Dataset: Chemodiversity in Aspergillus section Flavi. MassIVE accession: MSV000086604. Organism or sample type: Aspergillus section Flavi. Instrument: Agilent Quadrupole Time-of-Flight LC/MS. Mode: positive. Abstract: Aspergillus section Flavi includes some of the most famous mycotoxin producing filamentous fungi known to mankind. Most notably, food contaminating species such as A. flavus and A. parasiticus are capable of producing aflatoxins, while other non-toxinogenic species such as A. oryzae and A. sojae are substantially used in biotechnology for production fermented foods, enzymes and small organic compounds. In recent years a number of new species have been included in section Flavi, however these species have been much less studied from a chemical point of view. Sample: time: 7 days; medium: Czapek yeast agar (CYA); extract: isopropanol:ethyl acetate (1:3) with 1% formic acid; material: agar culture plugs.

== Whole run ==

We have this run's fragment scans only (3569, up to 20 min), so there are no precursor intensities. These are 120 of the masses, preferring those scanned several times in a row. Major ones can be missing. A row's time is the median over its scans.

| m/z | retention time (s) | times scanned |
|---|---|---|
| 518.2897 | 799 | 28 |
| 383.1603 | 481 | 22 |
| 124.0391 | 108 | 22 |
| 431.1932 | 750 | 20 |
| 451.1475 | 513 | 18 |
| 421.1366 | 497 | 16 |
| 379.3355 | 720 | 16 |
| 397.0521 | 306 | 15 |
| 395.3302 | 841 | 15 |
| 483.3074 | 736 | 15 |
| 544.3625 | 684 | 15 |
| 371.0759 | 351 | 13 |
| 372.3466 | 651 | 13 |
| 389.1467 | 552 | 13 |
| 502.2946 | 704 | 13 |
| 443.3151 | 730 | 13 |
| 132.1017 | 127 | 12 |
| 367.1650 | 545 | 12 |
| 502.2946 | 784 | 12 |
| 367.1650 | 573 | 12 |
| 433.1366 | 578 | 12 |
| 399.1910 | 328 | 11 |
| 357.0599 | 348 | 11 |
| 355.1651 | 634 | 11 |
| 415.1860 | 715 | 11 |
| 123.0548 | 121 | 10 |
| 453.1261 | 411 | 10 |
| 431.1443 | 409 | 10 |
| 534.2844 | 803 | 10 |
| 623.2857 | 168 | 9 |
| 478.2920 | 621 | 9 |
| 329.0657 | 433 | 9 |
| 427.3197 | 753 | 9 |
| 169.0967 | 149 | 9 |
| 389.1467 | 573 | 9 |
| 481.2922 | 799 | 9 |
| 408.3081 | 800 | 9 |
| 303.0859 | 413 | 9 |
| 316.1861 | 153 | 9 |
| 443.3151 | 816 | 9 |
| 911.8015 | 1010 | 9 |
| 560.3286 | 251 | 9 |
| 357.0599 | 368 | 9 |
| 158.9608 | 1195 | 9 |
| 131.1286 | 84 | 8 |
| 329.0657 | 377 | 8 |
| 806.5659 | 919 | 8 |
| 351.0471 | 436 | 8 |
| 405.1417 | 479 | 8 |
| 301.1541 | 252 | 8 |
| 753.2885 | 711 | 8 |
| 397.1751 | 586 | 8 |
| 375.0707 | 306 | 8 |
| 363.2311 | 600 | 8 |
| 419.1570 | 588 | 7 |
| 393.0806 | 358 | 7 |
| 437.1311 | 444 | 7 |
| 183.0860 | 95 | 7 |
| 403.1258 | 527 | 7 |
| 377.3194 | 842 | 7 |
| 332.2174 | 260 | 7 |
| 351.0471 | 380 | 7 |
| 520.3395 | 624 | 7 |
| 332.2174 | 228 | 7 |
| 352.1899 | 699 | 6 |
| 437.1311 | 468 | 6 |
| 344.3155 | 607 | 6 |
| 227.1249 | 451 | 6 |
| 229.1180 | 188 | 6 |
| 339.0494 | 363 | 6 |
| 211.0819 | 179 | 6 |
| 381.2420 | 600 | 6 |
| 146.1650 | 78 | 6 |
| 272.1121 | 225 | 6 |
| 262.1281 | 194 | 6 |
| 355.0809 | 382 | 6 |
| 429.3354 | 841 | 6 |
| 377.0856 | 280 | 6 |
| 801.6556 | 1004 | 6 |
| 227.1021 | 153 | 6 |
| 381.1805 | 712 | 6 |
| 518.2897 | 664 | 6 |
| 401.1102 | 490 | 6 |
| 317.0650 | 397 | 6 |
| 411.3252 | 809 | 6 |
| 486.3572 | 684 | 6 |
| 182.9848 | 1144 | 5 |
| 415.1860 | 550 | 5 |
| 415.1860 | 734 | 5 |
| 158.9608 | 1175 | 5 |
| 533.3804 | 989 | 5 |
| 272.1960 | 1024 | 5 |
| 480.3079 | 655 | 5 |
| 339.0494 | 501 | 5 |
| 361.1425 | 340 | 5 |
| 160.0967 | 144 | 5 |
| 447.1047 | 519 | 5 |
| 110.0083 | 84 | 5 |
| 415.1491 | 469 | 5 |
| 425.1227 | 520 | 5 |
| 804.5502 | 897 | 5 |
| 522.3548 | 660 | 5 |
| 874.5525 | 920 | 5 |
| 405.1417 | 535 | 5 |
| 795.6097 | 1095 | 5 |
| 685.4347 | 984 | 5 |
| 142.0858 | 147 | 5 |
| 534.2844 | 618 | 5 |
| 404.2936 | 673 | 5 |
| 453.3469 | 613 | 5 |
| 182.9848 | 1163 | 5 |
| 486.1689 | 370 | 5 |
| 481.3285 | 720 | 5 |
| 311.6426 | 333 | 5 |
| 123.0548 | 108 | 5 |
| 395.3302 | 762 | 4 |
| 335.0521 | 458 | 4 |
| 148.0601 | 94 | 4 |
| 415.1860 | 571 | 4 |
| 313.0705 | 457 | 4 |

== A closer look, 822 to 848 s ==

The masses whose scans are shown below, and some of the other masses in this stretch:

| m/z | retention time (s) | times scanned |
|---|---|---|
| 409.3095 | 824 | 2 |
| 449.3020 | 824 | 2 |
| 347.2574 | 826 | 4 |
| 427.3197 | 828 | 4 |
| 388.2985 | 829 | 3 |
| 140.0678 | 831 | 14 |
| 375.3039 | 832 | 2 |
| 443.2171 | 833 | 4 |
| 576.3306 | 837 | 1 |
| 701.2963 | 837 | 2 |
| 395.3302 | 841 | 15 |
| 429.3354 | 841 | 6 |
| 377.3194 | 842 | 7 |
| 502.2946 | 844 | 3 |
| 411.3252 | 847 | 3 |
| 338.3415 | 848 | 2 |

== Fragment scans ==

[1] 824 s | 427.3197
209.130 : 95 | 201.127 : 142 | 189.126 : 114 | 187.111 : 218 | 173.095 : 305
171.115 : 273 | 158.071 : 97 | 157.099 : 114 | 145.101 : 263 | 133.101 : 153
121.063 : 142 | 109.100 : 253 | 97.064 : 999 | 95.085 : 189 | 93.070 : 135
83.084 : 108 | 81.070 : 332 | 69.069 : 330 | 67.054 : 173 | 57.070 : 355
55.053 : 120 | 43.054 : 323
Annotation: Ion formula probably C28H43O3+. (p = 0.83).
Peaks: m/z 43.054 C3H7+; m/z 55.053 C4H7+; m/z 57.070 C4H9+; m/z 67.054 C5H7+; m/z 69.069 C5H9+; m/z 81.070 C6H9+; m/z 93.070 C7H9+; m/z 95.085 C7H11+; m/z 97.064 C6H9O+; m/z 109.100 C8H13+; m/z 133.101 C10H13+; m/z 145.101 C11H13+; m/z 171.115 C13H15+; m/z 173.095 C12H13O+; m/z 187.111 C13H15O+; m/z 189.126 C13H17O+; m/z 201.127 C14H17O+

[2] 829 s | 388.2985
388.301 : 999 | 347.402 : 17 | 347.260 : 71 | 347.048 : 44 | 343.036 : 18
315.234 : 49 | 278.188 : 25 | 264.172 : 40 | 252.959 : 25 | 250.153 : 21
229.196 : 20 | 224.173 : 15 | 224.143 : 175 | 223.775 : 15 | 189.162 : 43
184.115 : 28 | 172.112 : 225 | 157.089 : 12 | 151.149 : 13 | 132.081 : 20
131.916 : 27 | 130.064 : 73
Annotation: The ion is C28H38N+. This scan alone may not settle the call. (p = 0.96).
Peaks: m/z 130.064 C9H8N+; m/z 132.081 C9H10N+; m/z 172.112 C12H14N+; m/z 189.162 C14H21+ (loss of C14H17N); m/z 224.143 C16H18N+ (loss of C12H20); m/z 347.260 C25H33N+•; m/z 388.301 C28H38N+ (precursor)

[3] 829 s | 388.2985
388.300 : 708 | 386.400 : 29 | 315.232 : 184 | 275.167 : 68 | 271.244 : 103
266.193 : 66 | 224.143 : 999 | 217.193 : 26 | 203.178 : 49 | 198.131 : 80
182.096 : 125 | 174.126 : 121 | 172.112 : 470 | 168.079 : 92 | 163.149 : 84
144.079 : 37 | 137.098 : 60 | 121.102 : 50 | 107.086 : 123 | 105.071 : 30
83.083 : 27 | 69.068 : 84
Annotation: The ion is C28H38N+. This scan alone may not settle the call. (p = 0.96).
Peaks: m/z 107.086 C8H11+; m/z 121.102 C9H13+; m/z 172.112 C12H14N+; m/z 182.096 C13H12N+; m/z 203.178 C15H23+ (loss of C13H15N); m/z 224.143 C16H18N+ (loss of C12H20); m/z 388.300 C28H38N+ (precursor)

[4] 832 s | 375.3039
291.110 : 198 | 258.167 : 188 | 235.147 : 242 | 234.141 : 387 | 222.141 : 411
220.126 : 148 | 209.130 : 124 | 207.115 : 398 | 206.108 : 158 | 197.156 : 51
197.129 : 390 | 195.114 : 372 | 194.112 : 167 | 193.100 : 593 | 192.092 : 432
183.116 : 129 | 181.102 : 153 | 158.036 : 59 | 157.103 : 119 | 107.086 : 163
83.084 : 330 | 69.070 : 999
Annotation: Ion formula probably C28H39+. (p = 0.59).
Peaks: m/z 69.070 C5H9+; m/z 107.086 C8H11+; m/z 181.102 C14H13+ (loss of C14H26); m/z 183.116 C14H15+ (loss of C14H24); m/z 192.092 C15H12+•; m/z 193.100 C15H13+ (loss of C13H26); m/z 206.108 C16H14+•; m/z 207.115 C16H15+ (loss of C12H24); m/z 222.141 C17H18+•; m/z 234.141 C18H18+•; m/z 235.147 C18H19+ (loss of C10H20)

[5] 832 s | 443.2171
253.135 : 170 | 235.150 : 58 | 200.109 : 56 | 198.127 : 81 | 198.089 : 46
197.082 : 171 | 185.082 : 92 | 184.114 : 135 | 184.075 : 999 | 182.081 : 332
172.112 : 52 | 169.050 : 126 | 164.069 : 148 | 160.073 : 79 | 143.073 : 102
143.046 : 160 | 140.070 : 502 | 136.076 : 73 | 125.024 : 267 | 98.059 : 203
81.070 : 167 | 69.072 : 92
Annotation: Low-mass fragments fit 172.112 C12H14N+, 140.070 C7H10NO2+, 81.070 C6H9+.

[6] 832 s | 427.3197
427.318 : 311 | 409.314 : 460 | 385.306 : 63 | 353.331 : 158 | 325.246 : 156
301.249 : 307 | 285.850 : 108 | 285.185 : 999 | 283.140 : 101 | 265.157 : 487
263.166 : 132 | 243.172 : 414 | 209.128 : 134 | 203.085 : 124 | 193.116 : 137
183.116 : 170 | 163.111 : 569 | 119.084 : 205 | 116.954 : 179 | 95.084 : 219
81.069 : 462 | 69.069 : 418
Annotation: The ion is C28H43O3+.

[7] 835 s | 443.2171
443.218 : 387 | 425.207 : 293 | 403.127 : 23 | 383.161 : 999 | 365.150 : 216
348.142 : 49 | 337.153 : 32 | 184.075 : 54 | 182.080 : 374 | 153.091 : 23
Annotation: The ion is C24H31N2O6+.

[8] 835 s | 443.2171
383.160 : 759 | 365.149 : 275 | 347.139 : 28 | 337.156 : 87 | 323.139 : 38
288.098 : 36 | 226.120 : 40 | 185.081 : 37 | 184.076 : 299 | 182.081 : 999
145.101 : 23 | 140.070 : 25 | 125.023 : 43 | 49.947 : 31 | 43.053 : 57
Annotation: The ion is C24H31N2O6+. (p = 0.95).
Peaks: m/z 125.023 C6H5O3+; m/z 182.081 C9H12NO3+; m/z 184.076 C12H10NO+; m/z 365.149 C21H21N2O4+; m/z 383.160 C21H23N2O5+ (loss of C3H8O)

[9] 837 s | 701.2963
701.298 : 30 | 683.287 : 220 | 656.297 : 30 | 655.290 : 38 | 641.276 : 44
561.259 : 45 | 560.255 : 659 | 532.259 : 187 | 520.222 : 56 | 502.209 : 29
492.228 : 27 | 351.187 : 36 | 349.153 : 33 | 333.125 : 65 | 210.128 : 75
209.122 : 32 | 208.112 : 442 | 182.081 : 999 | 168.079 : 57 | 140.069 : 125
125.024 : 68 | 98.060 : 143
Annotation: Low-mass fragments fit 125.024 C6H5O3+, 98.060 C5H8NO+. Formula candidates: C35H43F2N4O9+ 0.45; C36H44F3N4O5S+ 0.45.

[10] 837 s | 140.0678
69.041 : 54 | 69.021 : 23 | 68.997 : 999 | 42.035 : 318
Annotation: Ion formula probably C5H11NNaO2+. This scan alone may not settle the call.

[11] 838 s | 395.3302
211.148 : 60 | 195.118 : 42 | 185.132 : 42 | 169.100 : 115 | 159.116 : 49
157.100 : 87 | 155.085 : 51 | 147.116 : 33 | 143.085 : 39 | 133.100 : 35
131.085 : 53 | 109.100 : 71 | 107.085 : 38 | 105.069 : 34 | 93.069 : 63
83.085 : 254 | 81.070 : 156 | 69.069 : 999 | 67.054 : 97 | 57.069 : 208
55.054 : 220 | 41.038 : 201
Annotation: Ion C28H43O+, likely [M+H]+ of C28H42O; structure open. (p = 0.80).
Peaks: m/z 41.038 C3H5+; m/z 55.054 C4H7+; m/z 57.069 C4H9+; m/z 67.054 C5H7+; m/z 69.069 C5H9+; m/z 81.070 C6H9+; m/z 83.085 C6H11+; m/z 93.069 C7H9+; m/z 109.100 C8H13+; m/z 131.085 C10H11+; m/z 155.085 C12H11+; m/z 157.100 C12H13+; m/z 159.116 C12H15+; m/z 169.100 C13H13+; m/z 185.132 C14H17+; m/z 211.148 C16H19+ (loss of C12H24O)

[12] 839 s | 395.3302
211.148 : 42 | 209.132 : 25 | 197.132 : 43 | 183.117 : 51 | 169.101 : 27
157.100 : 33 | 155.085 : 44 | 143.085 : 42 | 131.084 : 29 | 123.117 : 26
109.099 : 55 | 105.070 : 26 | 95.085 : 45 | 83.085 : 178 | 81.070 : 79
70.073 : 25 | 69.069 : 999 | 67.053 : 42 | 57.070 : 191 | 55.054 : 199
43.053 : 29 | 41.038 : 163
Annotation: Ion C28H43O+, likely [M+H]+ of C28H42O; structure open. (p = 0.80).
Peaks: m/z 41.038 C3H5+; m/z 55.054 C4H7+; m/z 57.070 C4H9+; m/z 67.053 C5H7+; m/z 69.069 C5H9+; m/z 81.070 C6H9+; m/z 83.085 C6H11+; m/z 95.085 C7H11+; m/z 143.085 C11H11+; m/z 155.085 C12H11+; m/z 183.117 C14H15+; m/z 197.132 C15H17+ (loss of C13H26O); m/z 211.148 C16H19+ (loss of C12H24O)

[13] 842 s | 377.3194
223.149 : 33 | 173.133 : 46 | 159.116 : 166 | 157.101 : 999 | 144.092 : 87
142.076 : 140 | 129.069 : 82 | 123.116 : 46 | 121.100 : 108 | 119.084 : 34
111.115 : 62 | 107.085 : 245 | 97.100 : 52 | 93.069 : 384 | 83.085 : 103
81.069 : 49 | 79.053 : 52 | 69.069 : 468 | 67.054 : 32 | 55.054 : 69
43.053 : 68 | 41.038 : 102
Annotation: Comes out with scan 11, and together they fit one molecule, C28H42O, as [M+H]+ there and [M+H-H2O]+ here. That would make the ion C28H41+.
Peaks: m/z 41.038 C3H5+; m/z 55.054 C4H7+; m/z 69.069 C5H9+; m/z 81.069 C6H9+; m/z 83.085 C6H11+; m/z 93.069 C7H9+; m/z 97.100 C7H13+; m/z 107.085 C8H11+; m/z 121.100 C9H13+; m/z 123.116 C9H15+; m/z 129.069 C10H9+; m/z 157.101 C12H13+; m/z 159.116 C12H15+; m/z 173.133 C13H17+

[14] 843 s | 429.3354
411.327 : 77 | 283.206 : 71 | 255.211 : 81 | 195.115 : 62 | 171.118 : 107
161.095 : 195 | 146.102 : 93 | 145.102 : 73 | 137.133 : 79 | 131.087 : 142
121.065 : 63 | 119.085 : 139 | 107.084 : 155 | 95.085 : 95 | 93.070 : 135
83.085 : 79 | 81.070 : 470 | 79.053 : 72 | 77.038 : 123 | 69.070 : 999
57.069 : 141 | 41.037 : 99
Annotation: The ion is C28H45O3+. (p = 1.00).
Peaks: m/z 69.070 C5H9+; m/z 77.038 C6H5+; m/z 81.070 C6H9+; m/z 83.085 C6H11+; m/z 93.070 C7H9+; m/z 95.085 C7H11+; m/z 119.085 C9H11+; m/z 121.065 C8H9O+; m/z 161.095 C11H13O+; m/z 255.211 C19H27+ (loss of C9H18O3); m/z 283.206 C20H27O+ (loss of C8H18O2)

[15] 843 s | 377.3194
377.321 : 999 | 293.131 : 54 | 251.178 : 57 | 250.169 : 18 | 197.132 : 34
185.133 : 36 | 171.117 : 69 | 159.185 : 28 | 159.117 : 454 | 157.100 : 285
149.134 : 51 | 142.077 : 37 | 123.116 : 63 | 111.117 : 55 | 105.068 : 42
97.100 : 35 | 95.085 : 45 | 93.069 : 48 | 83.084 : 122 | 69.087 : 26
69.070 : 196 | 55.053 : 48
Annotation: Appears at about the same time as scan 11, and together they fit one molecule, C28H42O, as [M+H]+ there and [M+H-H2O]+ here. The ion is then C28H41+.
Possible structures for C28H44O2 [M+H-2H2O]+ (probability): CC1=C(C=CC2=CCCC3(C)C2CCC3C(C)C=CC(C)C(C)C)CC(O)CC1O: 0.06; CC(C)C(C)C=CC(C)C1CCC2C3=C(CCC21C)C1(C)CCC(O)CC1(O)C=C3 (in silico): 0.05; not listed: 0.89
Peaks: m/z 69.070 C5H9+; m/z 93.069 C7H9+; m/z 95.085 C7H11+; m/z 111.117 C8H15+; m/z 123.116 C9H15+; m/z 157.100 C12H13+; m/z 159.117 C12H15+; m/z 171.117 C13H15+; m/z 185.133 C14H17+ (loss of C14H24); m/z 197.132 C15H17+ (loss of C13H24); m/z 251.178 C19H23+ (loss of C9H18); m/z 377.321 C28H41+ (precursor)

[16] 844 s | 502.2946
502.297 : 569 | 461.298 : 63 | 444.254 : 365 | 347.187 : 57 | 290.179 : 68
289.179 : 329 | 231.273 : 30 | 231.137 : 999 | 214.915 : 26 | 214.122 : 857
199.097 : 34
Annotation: Ion formula probably C32H40NO4+. (p = 0.72).
Peaks: m/z 214.122 C14H16NO+; m/z 231.137 C15H19O2+; m/z 289.179 C18H25O3+; m/z 502.297 C32H40NO4+ (precursor)

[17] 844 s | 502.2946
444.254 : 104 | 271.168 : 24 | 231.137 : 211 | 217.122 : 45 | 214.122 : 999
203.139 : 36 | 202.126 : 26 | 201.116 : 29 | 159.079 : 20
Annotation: Ion formula probably C32H40NO4+. (p = 0.72).
Peaks: m/z 214.122 C14H16NO+; m/z 217.122 C14H17O2+; m/z 231.137 C15H19O2+; m/z 444.254 C29H34NO3+ (loss of C3H6O)

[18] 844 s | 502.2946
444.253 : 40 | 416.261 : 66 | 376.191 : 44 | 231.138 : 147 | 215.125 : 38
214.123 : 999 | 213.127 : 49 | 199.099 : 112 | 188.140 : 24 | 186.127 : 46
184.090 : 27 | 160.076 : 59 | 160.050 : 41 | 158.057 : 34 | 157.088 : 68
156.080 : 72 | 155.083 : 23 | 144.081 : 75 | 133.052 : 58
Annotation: Ion C32H40NO4+, likely [M+H]+ of C32H39NO4; structure open. (p = 0.76).
Peaks: m/z 156.080 C11H10N+; m/z 160.076 C10H10NO+; m/z 186.127 C13H16N+; m/z 199.099 C13H13NO+•; m/z 213.127 C15H17O+; m/z 214.123 C14H16NO+; m/z 231.138 C15H19O2+; m/z 376.191 C24H26NO3+ (loss of C8H14O); m/z 444.253 C29H34NO3+ (loss of C3H6O)

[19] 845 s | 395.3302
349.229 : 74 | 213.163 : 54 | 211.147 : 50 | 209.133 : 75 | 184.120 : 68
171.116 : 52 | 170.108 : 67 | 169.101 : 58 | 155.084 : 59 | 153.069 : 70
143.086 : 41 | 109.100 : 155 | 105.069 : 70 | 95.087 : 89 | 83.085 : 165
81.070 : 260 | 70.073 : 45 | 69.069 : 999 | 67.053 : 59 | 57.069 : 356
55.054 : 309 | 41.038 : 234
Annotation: Ion C28H43O+, likely [M+H]+ of C28H42O; structure open. (p = 0.78).
Peaks: m/z 41.038 C3H5+; m/z 55.054 C4H7+; m/z 57.069 C4H9+; m/z 69.069 C5H9+; m/z 81.070 C6H9+; m/z 83.085 C6H11+; m/z 105.069 C8H9+; m/z 109.100 C8H13+; m/z 153.069 C12H9+; m/z 155.084 C12H11+; m/z 169.101 C13H13+; m/z 171.116 C13H15+; m/z 209.133 C16H17+ (loss of C12H26O); m/z 211.147 C16H19+ (loss of C12H24O); m/z 213.163 C16H21+ (loss of C12H22O)

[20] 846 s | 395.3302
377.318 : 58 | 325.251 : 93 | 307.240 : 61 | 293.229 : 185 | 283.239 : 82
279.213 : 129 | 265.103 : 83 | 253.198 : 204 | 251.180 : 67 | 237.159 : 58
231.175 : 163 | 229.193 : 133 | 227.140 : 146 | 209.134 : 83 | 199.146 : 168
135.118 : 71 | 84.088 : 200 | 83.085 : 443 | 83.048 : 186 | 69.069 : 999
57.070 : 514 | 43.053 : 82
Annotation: Ion formula probably C28H43O+. (p = 0.86).
Peaks: m/z 43.053 C3H7+; m/z 57.070 C4H9+; m/z 69.069 C5H9+; m/z 83.085 C6H11+; m/z 325.251 C23H33O+ (loss of C5H10); m/z 377.318 C28H41+ (loss of H2O)

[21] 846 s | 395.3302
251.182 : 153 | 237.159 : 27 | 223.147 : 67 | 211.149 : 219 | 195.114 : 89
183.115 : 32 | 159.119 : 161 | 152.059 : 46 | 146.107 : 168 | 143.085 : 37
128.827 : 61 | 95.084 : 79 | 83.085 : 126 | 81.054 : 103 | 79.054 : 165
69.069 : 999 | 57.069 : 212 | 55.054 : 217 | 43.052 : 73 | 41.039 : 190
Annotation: The ion is C28H43O+. This scan alone may not settle the call. (p = 0.98).
Peaks: m/z 41.039 C3H5+; m/z 55.054 C4H7+; m/z 57.069 C4H9+; m/z 69.069 C5H9+; m/z 79.054 C6H7+; m/z 83.085 C6H11+; m/z 211.149 C16H19+ (loss of C12H24O); m/z 223.147 C17H19+ (loss of C11H24O)

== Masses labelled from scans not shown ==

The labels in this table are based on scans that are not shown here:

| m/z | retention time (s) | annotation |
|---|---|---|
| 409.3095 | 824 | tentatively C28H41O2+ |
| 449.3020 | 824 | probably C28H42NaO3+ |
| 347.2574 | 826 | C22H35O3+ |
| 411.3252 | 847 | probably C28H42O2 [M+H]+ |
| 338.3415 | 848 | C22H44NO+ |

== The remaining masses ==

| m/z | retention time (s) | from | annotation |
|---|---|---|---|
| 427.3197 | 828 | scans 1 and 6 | tentatively C28H43O3+ |
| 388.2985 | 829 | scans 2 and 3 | probably C28H38N+ |
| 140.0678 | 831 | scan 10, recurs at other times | tentatively C5H11NNaO2+ (perhaps background, or a peak's tail) |
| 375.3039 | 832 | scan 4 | tentatively C28H39+ |
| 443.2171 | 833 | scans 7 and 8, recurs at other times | probably C24H31N2O6+ (perhaps background, or a peak's tail) |
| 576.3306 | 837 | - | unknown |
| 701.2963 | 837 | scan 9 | unknown |
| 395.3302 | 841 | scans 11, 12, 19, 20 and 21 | probably C28H42O [M+H]+ |
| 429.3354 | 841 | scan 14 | C28H45O3+ |
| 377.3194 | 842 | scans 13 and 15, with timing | probably [M+H-H2O]+ of the molecule that gives 395.3302 (C28H42O) |
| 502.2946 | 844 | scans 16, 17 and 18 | probably C32H39NO4 [M+H]+ |

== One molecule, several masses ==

- At 841 s, 2 masses probably come from one molecule, C28H42O: 395.3302 [M+H]+ and 377.3194 [M+H-H2O]+.